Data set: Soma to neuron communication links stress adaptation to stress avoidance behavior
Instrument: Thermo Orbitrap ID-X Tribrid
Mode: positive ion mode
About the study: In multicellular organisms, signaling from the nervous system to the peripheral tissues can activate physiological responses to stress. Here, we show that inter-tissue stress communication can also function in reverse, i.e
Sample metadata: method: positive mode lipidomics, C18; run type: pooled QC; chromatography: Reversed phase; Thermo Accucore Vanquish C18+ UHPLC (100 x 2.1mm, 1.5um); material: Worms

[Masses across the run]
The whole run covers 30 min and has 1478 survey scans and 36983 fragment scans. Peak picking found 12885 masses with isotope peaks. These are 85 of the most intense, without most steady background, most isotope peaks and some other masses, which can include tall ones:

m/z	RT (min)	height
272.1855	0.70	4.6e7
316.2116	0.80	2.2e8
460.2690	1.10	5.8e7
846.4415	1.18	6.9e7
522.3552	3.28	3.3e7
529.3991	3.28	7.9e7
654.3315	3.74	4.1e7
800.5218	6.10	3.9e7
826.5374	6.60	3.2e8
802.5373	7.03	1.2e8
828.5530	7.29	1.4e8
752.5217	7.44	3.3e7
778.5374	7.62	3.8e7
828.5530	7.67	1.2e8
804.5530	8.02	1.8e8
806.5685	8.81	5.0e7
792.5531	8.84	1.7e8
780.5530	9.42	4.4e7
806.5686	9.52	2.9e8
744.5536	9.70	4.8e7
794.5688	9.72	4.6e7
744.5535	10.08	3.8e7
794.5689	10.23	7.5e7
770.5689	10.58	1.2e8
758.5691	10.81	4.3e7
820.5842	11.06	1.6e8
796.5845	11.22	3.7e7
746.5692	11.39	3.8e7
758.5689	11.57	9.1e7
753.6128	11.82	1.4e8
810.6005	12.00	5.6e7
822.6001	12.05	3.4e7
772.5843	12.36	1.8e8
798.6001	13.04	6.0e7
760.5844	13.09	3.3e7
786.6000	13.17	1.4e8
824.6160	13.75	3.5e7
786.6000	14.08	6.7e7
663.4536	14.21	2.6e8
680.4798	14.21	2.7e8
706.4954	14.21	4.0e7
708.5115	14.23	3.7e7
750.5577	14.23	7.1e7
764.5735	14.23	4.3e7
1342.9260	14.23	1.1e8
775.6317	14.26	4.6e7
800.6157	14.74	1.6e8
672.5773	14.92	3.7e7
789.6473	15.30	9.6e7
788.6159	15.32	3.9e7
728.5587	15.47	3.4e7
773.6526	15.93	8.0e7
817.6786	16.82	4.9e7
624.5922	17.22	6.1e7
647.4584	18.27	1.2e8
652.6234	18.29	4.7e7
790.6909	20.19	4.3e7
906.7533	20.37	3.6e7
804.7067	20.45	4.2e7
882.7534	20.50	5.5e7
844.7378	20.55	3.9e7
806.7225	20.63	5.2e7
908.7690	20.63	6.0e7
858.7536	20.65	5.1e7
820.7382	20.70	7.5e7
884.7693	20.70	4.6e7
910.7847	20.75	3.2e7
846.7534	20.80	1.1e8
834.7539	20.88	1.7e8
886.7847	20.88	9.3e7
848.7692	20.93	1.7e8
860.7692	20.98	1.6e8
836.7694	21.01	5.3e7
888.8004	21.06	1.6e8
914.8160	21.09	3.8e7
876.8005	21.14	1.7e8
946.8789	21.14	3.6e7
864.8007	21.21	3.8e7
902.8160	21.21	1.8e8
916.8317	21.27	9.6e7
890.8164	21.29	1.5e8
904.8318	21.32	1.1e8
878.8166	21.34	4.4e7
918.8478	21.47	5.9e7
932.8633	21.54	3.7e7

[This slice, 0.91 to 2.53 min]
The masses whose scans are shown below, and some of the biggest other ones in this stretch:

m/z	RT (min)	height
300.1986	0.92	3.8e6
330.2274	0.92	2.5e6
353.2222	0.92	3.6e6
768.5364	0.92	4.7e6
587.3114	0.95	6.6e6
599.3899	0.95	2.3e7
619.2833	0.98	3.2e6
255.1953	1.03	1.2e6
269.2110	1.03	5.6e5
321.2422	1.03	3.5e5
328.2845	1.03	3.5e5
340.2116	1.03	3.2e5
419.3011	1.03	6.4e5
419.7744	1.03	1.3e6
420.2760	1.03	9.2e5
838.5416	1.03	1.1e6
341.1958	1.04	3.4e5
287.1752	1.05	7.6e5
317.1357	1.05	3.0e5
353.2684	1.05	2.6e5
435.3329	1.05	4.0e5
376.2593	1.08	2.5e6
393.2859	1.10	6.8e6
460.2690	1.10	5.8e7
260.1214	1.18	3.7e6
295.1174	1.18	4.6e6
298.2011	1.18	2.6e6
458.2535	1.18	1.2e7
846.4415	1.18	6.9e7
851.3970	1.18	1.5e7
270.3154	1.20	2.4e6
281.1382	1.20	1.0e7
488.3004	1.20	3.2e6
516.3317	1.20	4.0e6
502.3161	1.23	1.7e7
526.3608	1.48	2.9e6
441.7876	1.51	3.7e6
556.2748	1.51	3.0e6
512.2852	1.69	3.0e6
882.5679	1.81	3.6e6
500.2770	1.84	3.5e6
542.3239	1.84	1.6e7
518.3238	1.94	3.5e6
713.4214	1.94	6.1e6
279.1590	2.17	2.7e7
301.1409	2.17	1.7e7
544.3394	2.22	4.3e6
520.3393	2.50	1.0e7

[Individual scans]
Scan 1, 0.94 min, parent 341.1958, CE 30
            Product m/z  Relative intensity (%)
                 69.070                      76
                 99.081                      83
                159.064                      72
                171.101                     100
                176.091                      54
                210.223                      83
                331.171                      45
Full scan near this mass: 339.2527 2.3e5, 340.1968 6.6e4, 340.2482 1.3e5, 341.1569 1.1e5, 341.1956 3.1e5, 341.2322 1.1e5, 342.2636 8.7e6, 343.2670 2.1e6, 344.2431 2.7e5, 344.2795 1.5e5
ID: Best ion formula, uncertain: C18H29O6+. A better scan would help confirm this. Confidence 0.79.
Peak assignments: 69.070: C5H9+; 99.081: C6H11O+; 159.064: C7H11O4+ (loss of C11H18O2); 171.101: C9H15O3+ (loss of C9H14O3)

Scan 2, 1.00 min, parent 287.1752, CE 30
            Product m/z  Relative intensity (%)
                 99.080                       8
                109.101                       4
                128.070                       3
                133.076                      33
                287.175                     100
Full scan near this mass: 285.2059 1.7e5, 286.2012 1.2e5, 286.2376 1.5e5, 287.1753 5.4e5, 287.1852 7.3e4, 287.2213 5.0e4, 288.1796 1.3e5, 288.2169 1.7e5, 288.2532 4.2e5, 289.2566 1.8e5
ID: Ion formula C17H23N2O2+; adduct and structure open. Confidence 0.98.
Peak assignments: 99.080: C6H11O+ (loss of C11H12N2O); 109.101: C8H13+ (loss of C9H10N2O2); 128.070: C6H10NO2+ (loss of C11H13N); 133.076: C8H9N2+ (loss of C9H14O2); 287.175: precursor

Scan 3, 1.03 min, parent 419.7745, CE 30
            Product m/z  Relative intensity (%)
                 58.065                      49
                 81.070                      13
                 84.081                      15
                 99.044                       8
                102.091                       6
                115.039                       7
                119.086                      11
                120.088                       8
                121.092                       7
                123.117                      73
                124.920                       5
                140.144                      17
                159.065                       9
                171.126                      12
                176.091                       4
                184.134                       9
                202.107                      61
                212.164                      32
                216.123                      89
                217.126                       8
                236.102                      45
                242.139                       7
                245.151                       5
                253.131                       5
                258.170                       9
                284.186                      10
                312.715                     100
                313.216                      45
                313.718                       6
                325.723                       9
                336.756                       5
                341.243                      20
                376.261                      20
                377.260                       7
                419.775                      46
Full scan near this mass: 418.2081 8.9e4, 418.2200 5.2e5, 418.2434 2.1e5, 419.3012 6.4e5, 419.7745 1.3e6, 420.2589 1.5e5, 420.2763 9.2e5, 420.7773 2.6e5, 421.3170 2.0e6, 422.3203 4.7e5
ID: Fragments with one fitting formula: 159.065 C7H11O4+, 140.144 C9H18N+, 123.117 C9H15+, 119.086 C9H11+, 115.039 C5H7O3+, 102.091 C5H12NO+, 99.044 C5H7O2+, 84.081 C5H10N+, 81.070 C6H9+, 58.065 C3H8N+. No confident formula. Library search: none. The spectrum may be mixed.

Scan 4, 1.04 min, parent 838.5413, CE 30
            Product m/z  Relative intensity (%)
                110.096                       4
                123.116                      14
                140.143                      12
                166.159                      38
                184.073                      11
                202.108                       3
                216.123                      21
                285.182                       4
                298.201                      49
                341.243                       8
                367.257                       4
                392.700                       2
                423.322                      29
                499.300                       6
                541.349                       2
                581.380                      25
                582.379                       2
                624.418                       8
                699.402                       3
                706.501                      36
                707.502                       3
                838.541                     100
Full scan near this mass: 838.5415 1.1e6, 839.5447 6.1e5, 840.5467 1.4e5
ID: Fragments with one fitting formula: 166.159 C11H20N+, 140.143 C9H18N+, 123.116 C9H15+, 110.096 C7H12N+. No confident formula. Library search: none.

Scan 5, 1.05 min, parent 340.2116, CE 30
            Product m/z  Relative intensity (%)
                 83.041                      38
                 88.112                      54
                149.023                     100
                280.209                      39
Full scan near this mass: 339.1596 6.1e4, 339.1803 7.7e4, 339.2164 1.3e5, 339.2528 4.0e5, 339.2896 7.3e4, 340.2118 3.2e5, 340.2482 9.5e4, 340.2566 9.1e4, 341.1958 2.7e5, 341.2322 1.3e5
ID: Best ion formula, uncertain: C18H30NO5+. A better scan would help confirm this. Confidence 0.82.
Peak assignments: 149.023: C8H5O3+

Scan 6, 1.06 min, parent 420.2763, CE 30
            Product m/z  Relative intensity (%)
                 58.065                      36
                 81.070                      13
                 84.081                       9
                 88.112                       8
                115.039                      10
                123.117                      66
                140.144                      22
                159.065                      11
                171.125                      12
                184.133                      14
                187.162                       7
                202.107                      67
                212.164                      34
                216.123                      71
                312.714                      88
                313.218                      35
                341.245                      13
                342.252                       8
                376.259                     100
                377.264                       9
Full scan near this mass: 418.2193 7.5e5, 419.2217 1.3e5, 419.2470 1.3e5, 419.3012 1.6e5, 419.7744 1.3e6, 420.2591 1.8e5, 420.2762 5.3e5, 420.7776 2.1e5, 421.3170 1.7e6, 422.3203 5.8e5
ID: Fragments with one fitting formula: 159.065 C7H11O4+, 123.117 C9H15+, 115.039 C5H7O3+, 88.112 C5H14N+, 84.081 C5H10N+, 81.070 C6H9+, 58.065 C3H8N+. No confident formula. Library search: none. The spectrum may be mixed.

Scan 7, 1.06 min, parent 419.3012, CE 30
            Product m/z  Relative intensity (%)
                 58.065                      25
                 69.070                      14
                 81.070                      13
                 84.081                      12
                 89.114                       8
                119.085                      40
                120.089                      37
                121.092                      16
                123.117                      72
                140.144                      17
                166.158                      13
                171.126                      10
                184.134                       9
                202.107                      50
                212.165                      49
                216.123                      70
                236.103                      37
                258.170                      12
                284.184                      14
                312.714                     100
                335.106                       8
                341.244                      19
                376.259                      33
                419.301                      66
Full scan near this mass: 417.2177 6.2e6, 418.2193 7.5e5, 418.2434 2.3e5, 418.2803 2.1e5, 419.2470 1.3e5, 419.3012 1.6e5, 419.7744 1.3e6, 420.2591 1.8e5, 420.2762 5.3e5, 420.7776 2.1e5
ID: Fragments with one fitting formula: 166.158 C11H20N+, 140.144 C9H18N+, 123.117 C9H15+, 119.085 C9H11+, 84.081 C5H10N+, 81.070 C6H9+, 69.070 C5H9+, 58.065 C3H8N+. No confident formula. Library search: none. The spectrum may be mixed.

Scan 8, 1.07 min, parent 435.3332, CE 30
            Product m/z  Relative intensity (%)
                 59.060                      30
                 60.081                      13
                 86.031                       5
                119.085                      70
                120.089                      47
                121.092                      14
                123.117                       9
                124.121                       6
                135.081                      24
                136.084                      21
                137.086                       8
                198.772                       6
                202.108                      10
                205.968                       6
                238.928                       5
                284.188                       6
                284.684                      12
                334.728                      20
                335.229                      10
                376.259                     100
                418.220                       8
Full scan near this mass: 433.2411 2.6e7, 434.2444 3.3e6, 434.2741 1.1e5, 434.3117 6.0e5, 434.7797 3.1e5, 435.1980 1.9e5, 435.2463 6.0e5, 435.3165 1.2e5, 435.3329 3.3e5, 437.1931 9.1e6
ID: Precursor loses C3H9N to 376.259. Fragments with one fitting formula: 123.117 C9H15+, 119.085 C9H11+, 60.081 C3H10N+, 59.060 C2H7N2+. No confident formula. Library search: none. The spectrum may be mixed.

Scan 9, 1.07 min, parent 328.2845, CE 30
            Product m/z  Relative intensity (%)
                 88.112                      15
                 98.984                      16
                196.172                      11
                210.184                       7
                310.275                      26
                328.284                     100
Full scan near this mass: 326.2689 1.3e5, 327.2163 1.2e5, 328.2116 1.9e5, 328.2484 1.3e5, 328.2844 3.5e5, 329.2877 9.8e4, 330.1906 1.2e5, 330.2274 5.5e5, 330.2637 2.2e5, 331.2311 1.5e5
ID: Best ion formula, uncertain: C19H38NO3+. A better scan would help confirm this.

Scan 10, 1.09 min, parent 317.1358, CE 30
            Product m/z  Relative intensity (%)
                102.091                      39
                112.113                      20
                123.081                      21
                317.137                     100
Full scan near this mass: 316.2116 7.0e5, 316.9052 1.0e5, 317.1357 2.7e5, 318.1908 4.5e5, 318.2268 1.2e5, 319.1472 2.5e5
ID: Best ion formula, uncertain: C16H22NaO5+. This ion alone may not settle the call.

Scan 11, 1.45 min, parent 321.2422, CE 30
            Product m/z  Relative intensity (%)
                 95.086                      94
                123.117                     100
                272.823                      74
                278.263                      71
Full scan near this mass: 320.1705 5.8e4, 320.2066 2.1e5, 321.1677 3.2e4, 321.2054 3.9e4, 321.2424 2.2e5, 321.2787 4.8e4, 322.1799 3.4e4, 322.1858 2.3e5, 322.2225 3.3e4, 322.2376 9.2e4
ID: Ion formula C20H33O3+; adduct and structure open. Confidence 0.92.
Structure candidates, most likely first: Nuapapuin a methyl ester, COC(=O)C(C)C1CCC(C)(CCC2=C(C)CCCC2(C)C)OO1 as [M+H-H2O]+: 0.18; CC1CCC2C(C)(C)CCCC2(C)C1(O)CCC1=CC(=O)OC1 as [M+H]+: 0.07; CC1CCC(C(C)(C)OC(=O)C2CC3CC2C(C)C3C)C(=O)C1 as [M+H]+: 0.05; none of these: 0.70
Peak assignments: 95.086: C7H11+; 123.117: C9H15+ (loss of C11H18O3)

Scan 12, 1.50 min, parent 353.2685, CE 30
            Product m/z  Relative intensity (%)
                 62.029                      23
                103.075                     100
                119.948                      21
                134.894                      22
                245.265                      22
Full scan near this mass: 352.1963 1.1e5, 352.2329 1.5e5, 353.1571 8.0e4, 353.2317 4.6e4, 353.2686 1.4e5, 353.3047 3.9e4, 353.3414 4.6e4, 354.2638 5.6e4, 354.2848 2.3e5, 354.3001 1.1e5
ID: Best ion formula, uncertain: C21H37O4+. Confidence 0.55. The spectrum may be mixed.
Structure candidates for C21H36O4 [M+H]+, most likely first: CC(C)(C)CC(C)(C)c1ccc(OCCOCCCOCCO)cc1 (in silico): 0.07; COCCOCCOCCOc1ccc(C(C)(C)CC(C)(C)C)cc1: 0.03; none of these: 0.90
Peak assignments: 103.075: C5H11O2+

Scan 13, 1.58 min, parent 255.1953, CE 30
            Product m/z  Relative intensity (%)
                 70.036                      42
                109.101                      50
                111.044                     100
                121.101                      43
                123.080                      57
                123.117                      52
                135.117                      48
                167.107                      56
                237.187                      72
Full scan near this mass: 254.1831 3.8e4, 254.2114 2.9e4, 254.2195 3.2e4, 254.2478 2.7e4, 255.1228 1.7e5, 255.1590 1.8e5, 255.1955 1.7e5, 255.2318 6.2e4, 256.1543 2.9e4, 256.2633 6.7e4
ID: Likely formula C15H26O3 ([M+H]+, ion C15H27O3+). Confidence 0.80. The spectrum may be mixed.
Peak assignments: 109.101: C8H13+ (loss of C7H14O3); 111.044: C6H7O2+ (loss of C9H20O); 121.101: C9H13+ (loss of C6H14O3); 123.080: C8H11O+ (loss of C7H16O2); 123.117: C9H15+ (loss of C6H12O3); 135.117: C10H15+ (loss of C5H12O3); 167.107: C10H15O2+ (loss of C5H12O)

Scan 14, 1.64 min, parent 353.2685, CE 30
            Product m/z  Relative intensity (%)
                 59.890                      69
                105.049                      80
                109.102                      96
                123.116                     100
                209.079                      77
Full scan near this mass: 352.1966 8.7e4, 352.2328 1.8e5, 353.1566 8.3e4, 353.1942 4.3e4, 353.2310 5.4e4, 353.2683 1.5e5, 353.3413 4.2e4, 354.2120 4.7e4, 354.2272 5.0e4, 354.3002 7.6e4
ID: Best ion formula, uncertain: C21H37O4+. A better scan would help confirm this. The spectrum may be mixed.

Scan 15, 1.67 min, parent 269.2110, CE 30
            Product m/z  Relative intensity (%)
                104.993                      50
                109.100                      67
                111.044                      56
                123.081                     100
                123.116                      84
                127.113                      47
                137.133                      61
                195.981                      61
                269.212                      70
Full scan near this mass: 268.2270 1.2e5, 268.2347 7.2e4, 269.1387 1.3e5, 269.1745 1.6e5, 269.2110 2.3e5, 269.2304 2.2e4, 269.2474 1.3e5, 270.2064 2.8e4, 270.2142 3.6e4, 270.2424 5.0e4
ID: Best ion formula, uncertain: C16H29O3+. Confidence 0.79. The spectrum may be mixed.
Peak assignments: 109.100: C8H13+ (loss of C8H16O3); 111.044: C6H7O2+ (loss of C10H22O); 123.081: C8H11O+ (loss of C8H18O2); 123.116: C9H15+ (loss of C7H14O3); 137.133: C10H17+ (loss of C6H12O3); 269.212: precursor

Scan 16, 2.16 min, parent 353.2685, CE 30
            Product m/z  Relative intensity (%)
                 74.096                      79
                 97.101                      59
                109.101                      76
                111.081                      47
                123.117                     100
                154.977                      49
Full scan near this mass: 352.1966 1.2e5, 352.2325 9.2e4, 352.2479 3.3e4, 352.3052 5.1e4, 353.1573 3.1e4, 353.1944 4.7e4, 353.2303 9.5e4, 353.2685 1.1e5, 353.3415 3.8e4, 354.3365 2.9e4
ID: Best ion formula, uncertain: C21H37O4+. A better scan would help confirm this. Confidence 0.83. The spectrum may be mixed.
Peak assignments: 97.101: C7H13+; 109.101: C8H13+; 111.081: C7H11O+; 123.117: C9H15+

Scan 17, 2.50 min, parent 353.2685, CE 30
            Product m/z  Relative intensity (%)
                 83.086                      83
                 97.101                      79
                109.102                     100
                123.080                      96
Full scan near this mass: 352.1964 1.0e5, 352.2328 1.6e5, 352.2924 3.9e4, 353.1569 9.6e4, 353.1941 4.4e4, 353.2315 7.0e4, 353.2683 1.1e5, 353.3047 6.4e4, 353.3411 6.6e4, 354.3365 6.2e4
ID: Ion formula C21H37O4+; adduct and structure open. Confidence 0.91.
Peak assignments: 83.086: C6H11+; 97.101: C7H13+; 109.102: C8H13+; 123.080: C8H11O+

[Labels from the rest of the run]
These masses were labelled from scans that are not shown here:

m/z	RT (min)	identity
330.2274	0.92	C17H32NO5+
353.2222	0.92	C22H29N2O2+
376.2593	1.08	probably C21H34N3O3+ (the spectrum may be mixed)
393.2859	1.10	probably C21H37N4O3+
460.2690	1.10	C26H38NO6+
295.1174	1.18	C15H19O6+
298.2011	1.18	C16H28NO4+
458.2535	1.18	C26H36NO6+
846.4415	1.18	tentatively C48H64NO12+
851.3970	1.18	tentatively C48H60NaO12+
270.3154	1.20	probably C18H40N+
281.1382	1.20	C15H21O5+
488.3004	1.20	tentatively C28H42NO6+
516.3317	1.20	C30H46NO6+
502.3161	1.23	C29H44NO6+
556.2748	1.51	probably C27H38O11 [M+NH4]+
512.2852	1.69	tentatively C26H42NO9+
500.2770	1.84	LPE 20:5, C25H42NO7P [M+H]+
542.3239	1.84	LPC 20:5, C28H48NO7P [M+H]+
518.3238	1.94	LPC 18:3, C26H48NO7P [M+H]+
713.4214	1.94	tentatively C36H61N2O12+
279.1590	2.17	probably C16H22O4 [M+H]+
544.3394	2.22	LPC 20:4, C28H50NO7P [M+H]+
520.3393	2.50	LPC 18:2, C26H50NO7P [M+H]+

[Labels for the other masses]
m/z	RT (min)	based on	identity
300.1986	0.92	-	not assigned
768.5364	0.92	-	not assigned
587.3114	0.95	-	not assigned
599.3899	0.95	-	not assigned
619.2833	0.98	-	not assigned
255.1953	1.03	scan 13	probably C15H26O3 [M+H]+ (the spectrum may be mixed)
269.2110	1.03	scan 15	tentatively C16H29O3+ (the spectrum may be mixed)
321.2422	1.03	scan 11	C20H33O3+
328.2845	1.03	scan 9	tentatively C19H38NO3+
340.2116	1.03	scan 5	tentatively C18H30NO5+
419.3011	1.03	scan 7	not assigned
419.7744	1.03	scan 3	not assigned
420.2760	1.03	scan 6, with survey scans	probably an isotope peak of 419.7744
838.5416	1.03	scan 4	not assigned
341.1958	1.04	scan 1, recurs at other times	tentatively C18H29O6+ (perhaps background, or a peak's tail)
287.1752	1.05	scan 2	C17H23N2O2+
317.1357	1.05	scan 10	tentatively C16H22NaO5+
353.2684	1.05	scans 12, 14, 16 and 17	tentatively C21H37O4+ (the spectrum may be mixed)
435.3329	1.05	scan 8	not assigned
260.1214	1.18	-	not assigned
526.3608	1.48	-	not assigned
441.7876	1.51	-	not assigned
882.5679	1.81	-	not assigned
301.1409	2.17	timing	probably [M+Na]+ of the molecule that gives 279.1590 (C16H22O4)

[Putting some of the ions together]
- At 2.17 min, 2 masses probably come from one molecule, C16H22O4: 279.1590 [M+H]+ and 301.1409 [M+Na]+.